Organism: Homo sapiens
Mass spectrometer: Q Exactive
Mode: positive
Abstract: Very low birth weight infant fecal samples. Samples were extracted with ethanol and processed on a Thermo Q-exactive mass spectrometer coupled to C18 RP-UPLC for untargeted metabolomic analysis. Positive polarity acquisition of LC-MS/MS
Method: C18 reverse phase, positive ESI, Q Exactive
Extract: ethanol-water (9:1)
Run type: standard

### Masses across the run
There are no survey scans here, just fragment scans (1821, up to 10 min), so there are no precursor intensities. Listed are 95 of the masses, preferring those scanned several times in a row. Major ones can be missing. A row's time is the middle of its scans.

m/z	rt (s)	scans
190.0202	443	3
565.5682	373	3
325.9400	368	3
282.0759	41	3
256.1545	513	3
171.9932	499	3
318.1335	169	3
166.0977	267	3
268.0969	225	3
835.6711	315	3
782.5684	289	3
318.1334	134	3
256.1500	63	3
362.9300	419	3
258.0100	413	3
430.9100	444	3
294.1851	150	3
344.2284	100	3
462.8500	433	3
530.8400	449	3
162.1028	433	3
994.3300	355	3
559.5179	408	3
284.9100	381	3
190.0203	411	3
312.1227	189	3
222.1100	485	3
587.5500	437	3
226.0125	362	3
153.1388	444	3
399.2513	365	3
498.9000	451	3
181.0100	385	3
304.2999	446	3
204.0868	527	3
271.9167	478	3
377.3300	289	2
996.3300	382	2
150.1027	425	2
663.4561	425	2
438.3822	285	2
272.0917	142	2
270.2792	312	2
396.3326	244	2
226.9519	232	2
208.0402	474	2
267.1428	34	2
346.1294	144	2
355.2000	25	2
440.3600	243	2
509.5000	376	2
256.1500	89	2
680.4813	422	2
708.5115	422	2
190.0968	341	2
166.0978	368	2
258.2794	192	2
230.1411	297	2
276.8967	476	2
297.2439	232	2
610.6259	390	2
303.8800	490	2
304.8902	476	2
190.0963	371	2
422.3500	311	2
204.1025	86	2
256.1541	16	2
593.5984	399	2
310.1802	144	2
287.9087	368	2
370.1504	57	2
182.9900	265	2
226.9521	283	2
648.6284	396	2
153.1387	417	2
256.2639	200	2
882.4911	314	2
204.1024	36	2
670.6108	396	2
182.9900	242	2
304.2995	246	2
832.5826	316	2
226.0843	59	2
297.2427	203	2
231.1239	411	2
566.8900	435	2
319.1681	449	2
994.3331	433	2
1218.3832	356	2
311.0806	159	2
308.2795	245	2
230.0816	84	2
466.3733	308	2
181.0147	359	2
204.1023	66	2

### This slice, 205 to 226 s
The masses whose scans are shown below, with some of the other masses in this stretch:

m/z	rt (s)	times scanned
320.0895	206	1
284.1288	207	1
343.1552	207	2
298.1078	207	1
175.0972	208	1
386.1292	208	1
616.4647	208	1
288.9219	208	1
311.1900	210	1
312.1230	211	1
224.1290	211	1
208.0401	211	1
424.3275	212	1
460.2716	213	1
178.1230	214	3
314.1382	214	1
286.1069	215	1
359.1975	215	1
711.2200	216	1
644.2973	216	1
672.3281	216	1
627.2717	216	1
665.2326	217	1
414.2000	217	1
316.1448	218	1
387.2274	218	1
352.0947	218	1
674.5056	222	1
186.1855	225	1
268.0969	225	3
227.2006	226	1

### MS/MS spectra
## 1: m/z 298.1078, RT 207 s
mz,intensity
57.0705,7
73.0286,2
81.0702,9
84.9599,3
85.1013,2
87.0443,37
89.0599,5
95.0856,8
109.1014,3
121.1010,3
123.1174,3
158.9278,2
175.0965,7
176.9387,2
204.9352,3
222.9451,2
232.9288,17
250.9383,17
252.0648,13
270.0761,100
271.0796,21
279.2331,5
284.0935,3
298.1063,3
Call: Likely formula C17H15NO4 ([M+H]+, ion C17H16NO4+). Estimated probability 0.73.
Peak formulas, by exact mass: m/z 57.0705 C4H9+; m/z 81.0702 C6H9+; m/z 87.0443 C4H7O2+; m/z 95.0856 C7H11+; m/z 252.0648 C15H10NO3+ (loss of C2H6O); m/z 270.0761 C15H12NO4+ (loss of C2H4); m/z 298.1063 C17H16NO4+ precursor

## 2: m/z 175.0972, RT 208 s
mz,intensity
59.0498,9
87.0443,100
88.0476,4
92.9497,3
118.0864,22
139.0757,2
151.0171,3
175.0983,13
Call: Likely formula C8H14O4 ([M+H]+, ion C8H15O4+). Estimated probability 0.88.
Peak formulas, by exact mass: m/z 59.0498 C3H7O+ (loss of C5H8O3); m/z 87.0443 C4H7O2+ (loss of C4H8O2); m/z 175.0983 C8H15O4+ precursor

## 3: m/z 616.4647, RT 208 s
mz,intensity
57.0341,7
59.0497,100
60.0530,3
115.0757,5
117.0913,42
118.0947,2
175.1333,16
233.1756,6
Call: [M+NH4]+ of C30H62O11, probably PPG (10), CC(O)COC(C)COC(C)COC(C)COC(C)COC(C)COC(C)COC(C)COC(C)COC(C)CO. Estimated probability 0.81. Likely class: Organooxygen compounds.
Structure candidates for C30H62O11 [M+NH4]+, most likely first: PPG (10), CC(O)COC(C)COC(C)COC(C)COC(C)COC(C)COC(C)COC(C)COC(C)COC(C)CO, p=81%; CC(O)COC(C)COC(C)COC(C)COC(C)COCC(C)OCC(C)OCC(C)OCC(C)OCC(C)O, p=6%; other, p=13%
Peak formulas, by exact mass: m/z 57.0341 C3H5O+; m/z 59.0497 C3H7O+; m/z 115.0757 C6H11O2+; m/z 117.0913 C6H13O2+; m/z 175.1333 C9H19O3+; m/z 233.1756 C12H25O4+

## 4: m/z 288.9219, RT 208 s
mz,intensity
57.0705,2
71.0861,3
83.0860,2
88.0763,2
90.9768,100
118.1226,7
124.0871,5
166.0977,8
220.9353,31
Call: Likely inorganic or metal-containing ion. Estimated probability 0.80.

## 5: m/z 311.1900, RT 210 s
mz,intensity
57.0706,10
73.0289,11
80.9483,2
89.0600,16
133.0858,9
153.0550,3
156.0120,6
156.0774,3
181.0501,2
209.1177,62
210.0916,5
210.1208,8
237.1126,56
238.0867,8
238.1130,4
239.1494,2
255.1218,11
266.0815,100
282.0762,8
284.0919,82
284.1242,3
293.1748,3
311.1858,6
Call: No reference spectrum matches. Formula: undetermined. Low-mass fragments fit 89.0600 C4H9O2+, 73.0289 C3H5O2+, 57.0706 C4H9+.

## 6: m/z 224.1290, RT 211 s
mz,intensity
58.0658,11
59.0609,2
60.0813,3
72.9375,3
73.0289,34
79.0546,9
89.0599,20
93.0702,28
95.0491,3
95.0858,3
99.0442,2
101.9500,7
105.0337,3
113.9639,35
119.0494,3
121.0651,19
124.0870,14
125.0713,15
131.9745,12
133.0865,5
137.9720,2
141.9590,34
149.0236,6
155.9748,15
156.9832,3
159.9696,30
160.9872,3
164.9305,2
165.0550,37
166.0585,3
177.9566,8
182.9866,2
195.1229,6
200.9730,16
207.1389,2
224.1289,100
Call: Best ion formula, uncertain: C12H18NO3+.

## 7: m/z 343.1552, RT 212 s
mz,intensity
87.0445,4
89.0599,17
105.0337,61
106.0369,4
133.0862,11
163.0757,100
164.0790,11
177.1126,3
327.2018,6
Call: Tentatively Di(propylene glycol) dibenzoate, CC(COCC(C)OC(=O)c1ccccc1)OC(=O)c1ccccc1 (C20H22O5, [M+H]+). Estimated probability 0.60. Likely class: Benzene and substituted derivatives.
Structure candidates for C20H22O5 [M+H]+, most likely first: Di(propylene glycol) dibenzoate, CC(COCC(C)OC(=O)c1ccccc1)OC(=O)c1ccccc1, p=60%; 2-(2-benzoyloxypropoxy)propyl benzoate, CC(COC(=O)c1ccccc1)OCC(C)OC(=O)c1ccccc1, p=11%; 3-(3-benzoyloxypropoxy)propyl benzoate, O=C(OCCCOCCCOC(=O)c1ccccc1)c1ccccc1, p=10%; 2-(1-benzoyloxypropan-2-yloxy)propyl benzoate, CC(COC(=O)c1ccccc1)OC(C)COC(=O)c1ccccc1, p=9%; other, p=10%
Peak formulas, by exact mass: m/z 87.0445 C4H7O2+; m/z 105.0337 C7H5O+; m/z 163.0757 C10H11O2+ (loss of C10H12O3)

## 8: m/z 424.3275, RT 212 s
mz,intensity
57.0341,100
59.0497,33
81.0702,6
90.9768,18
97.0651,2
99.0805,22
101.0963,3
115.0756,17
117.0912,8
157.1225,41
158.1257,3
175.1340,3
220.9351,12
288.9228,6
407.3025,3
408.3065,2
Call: Tentatively C=CCOCC(C)OCC(C)OCC(C)OCC(C)OCC(C)OCC(C)O (C21H42O7, [M+NH4]+). Estimated probability 0.60. Likely class: Organooxygen compounds.
Structure candidates for C21H42O7 [M+NH4]+, most likely first: C=CCOCC(C)OCC(C)OCC(C)OCC(C)OCC(C)OCC(C)O, p=60%; C=CCOC(C)COC(C)COC(C)COC(C)COC(C)COC(C)CO (in silico), p=3%; other, p=37%
Peak formulas, by exact mass: m/z 57.0341 C3H5O+; m/z 59.0497 C3H7O+; m/z 81.0702 C6H9+; m/z 99.0805 C6H11O+; m/z 115.0756 C6H11O2+; m/z 117.0912 C6H13O2+; m/z 157.1225 C9H17O2+

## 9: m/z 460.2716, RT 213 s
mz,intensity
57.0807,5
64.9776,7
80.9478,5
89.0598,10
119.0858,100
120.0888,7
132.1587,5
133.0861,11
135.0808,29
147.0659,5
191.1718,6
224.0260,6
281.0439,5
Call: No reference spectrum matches. Formula: undetermined. Low-mass fragments fit 119.0858 C9H11+, 89.0598 C4H9O2+.

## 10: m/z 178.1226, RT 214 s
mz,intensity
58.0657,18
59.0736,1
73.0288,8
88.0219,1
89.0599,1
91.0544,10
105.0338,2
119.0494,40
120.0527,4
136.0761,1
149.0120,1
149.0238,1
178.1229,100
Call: Composition C11H16NO+; not identified further. Estimated probability 1.00. Likely class: Benzene and substituted derivatives.
Structure candidates for C11H16NO [M]+, most likely first: (3-formylphenyl)methyl-trimethylazanium, C[N+](C)(C)Cc1cccc(C=O)c1, p=34%; (2-formylphenyl)methyl-trimethylazanium, C[N+](C)(C)Cc1ccccc1C=O, p=27%; trimethyl(phenacyl)azanium, C[N+](C)(C)CC(=O)c1ccccc1, p=16%; (4-formylphenyl)methyl-trimethylazanium, C[N+](C)(C)Cc1ccc(C=O)cc1, p=4%; other, p=19%
Peak formulas, by exact mass: m/z 58.0657 C3H8N+ (loss of C8H8O); m/z 91.0544 C7H7+ (loss of C4H9NO); m/z 105.0338 C7H5O+ (loss of C4H11N); m/z 119.0494 C8H7O+ (loss of C3H9N); m/z 178.1229 C11H16NO+ precursor

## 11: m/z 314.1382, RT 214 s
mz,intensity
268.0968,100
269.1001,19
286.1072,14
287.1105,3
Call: C18H19NO4, seen as [M+H]+; assigned to Coumarin 314, CCOC(=O)c1cc2cc3c4c(c2oc1=O)CCCN4CCC3. Estimated probability 0.93. Likely class: Coumarins and derivatives.
Structure candidates for C18H19NO4 [M+H]+, most likely first: Coumarin 314, CCOC(=O)c1cc2cc3c4c(c2oc1=O)CCCN4CCC3, p=93%; other, p=7%
Peak formulas, by exact mass: m/z 268.0968 C16H14NO3+ (loss of C2H6O); m/z 286.1072 C16H16NO4+ (loss of C2H4)

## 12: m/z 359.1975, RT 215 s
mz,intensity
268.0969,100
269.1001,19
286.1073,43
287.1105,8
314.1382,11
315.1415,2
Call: Best ion formula, uncertain: C20H27N2O4+. Some main peaks are unassigned, so the spectrum may be mixed.

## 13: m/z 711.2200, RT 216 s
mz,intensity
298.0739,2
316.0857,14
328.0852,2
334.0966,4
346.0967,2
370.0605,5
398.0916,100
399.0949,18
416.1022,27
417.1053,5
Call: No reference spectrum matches. Candidate ion formulas, none certain: C26H39N4O19+, score 0.09.

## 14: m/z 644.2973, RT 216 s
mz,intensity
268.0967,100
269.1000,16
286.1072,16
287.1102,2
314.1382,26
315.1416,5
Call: Appears at about the same time as scan 11, and together they fit one molecule, C18H19NO4, as [M+H]+ there and [2M+NH4]+ here. Tentatively Coumarin 314, CCOC(=O)c1cc2cc3c4c(c2oc1=O)CCCN4CCC3 (C18H19NO4, [2M+NH4]+). This ion alone may not settle the call. Estimated probability 0.69.
Peak formulas, by exact mass: m/z 268.0967 C16H14NO3+; m/z 286.1072 C16H16NO4+; m/z 314.1382 C18H20NO4+

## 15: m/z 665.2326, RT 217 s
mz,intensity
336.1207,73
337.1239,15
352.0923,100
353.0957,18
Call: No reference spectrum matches. Candidate ion formulas, none certain: C28H41O18+, score 0.23.

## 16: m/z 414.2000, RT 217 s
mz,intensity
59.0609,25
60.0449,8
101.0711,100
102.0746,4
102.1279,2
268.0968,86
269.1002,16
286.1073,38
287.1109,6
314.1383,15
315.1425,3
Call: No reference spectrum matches. Formula: undetermined. Low-mass fragments fit 101.0711 C4H9N2O+, 60.0449 C2H6NO+, 59.0609 C2H7N2+.

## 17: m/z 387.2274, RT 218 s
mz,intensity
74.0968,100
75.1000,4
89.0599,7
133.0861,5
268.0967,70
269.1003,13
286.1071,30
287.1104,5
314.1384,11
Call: Likely formula C22H30N2O4 ([M+H]+, ion C22H31N2O4+). Estimated probability 0.90.
Peak formulas, by exact mass: m/z 74.0968 C4H12N+; m/z 286.1071 C16H16NO4+ (loss of C6H15N); m/z 314.1384 C18H20NO4+ (loss of C4H11N)

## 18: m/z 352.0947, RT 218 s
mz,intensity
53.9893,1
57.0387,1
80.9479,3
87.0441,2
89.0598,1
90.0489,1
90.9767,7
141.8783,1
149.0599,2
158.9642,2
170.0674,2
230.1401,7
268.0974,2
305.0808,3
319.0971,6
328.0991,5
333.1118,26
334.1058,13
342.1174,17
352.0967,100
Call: Comes out with scan 11, and together they fit one molecule, C18H19NO4, as [M+H]+ there and [M+K]+ here. From this scan alone: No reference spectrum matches. Formula: undetermined. Low-mass fragments fit 89.0598 C4H9O2+, 87.0441 C4H7O2+.

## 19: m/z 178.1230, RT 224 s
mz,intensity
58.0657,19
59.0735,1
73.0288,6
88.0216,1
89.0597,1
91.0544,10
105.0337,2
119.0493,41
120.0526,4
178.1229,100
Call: Composition C11H16NO+; not identified further. Estimated probability 1.00. Likely class: Benzene and substituted derivatives.
Structure candidates for C11H16NO [M]+, most likely first: (3-formylphenyl)methyl-trimethylazanium, C[N+](C)(C)Cc1cccc(C=O)c1, p=34%; (2-formylphenyl)methyl-trimethylazanium, C[N+](C)(C)Cc1ccccc1C=O, p=27%; trimethyl(phenacyl)azanium, C[N+](C)(C)CC(=O)c1ccccc1, p=16%; (4-formylphenyl)methyl-trimethylazanium, C[N+](C)(C)Cc1ccc(C=O)cc1, p=4%; other, p=19%
Peak formulas, by exact mass: m/z 58.0657 C3H8N+ (loss of C8H8O); m/z 91.0544 C7H7+ (loss of C4H9NO); m/z 119.0493 C8H7O+ (loss of C3H9N); m/z 178.1229 C11H16NO+ precursor

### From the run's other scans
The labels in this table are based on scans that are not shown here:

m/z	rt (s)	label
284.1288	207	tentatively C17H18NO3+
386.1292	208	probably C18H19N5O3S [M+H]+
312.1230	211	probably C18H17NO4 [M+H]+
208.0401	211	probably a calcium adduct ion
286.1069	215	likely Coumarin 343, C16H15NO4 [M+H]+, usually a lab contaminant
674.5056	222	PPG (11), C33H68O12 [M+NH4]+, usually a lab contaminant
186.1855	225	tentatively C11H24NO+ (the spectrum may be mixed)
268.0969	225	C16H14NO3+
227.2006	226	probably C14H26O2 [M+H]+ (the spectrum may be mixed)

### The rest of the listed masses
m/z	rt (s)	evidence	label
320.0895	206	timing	probably [M+Na]+ of the molecule that gives 298.1078 (C17H15NO4)
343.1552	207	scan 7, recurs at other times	tentatively Di(propylene glycol) dibenzoate, C20H22O5 [M+H]+, usually a lab contaminant (perhaps background, or a peak's tail)
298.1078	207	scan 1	probably C17H15NO4 [M+H]+
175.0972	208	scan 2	probably C8H14O4 [M+H]+
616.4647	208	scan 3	likely PPG (10), C30H62O11 [M+NH4]+, usually a lab contaminant
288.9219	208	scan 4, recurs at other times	probably an inorganic or metal-containing ion (perhaps background, or a peak's tail)
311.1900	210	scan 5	not assigned
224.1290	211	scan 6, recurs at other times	tentatively C12H18NO3+ (perhaps background, or a peak's tail)
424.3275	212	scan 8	tentatively C=CCOCC(C)OCC(C)OCC(C)OCC(C)OCC(C)OCC(C)O, C21H42O7 [M+NH4]+, usually a lab contaminant
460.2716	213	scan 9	not assigned
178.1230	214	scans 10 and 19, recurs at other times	C11H16NO+ (perhaps background, or a peak's tail)
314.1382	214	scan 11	Coumarin 314, C18H19NO4 [M+H]+, usually a lab contaminant
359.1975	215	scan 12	tentatively C20H27N2O4+ (the spectrum may be mixed)
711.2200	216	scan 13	not assigned
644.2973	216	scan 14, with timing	probably [2M+NH4]+ of the molecule that gives 314.1382 (Coumarin 314), usually a lab contaminant
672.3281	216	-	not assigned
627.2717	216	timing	probably [2M+H]+ of the molecule that gives 314.1382 (Coumarin 314), usually a lab contaminant
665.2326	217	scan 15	not assigned
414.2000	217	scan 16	not assigned
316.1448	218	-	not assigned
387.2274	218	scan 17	probably C22H30N2O4 [M+H]+
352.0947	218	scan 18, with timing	probably [M+K]+ of the molecule that gives 314.1382 (Coumarin 314), usually a lab contaminant

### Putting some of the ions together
- At 207 s, 2 masses probably come from one molecule, C17H15NO4: 298.1078 [M+H]+ and 320.0895 [M+Na]+.
- At 214 s, 4 masses probably come from one molecule, Coumarin 314 (C18H19NO4), usually a lab contaminant: 314.1382 [M+H]+, 352.0947 [M+K]+, 627.2717 [2M+H]+ and 644.2973 [2M+NH4]+.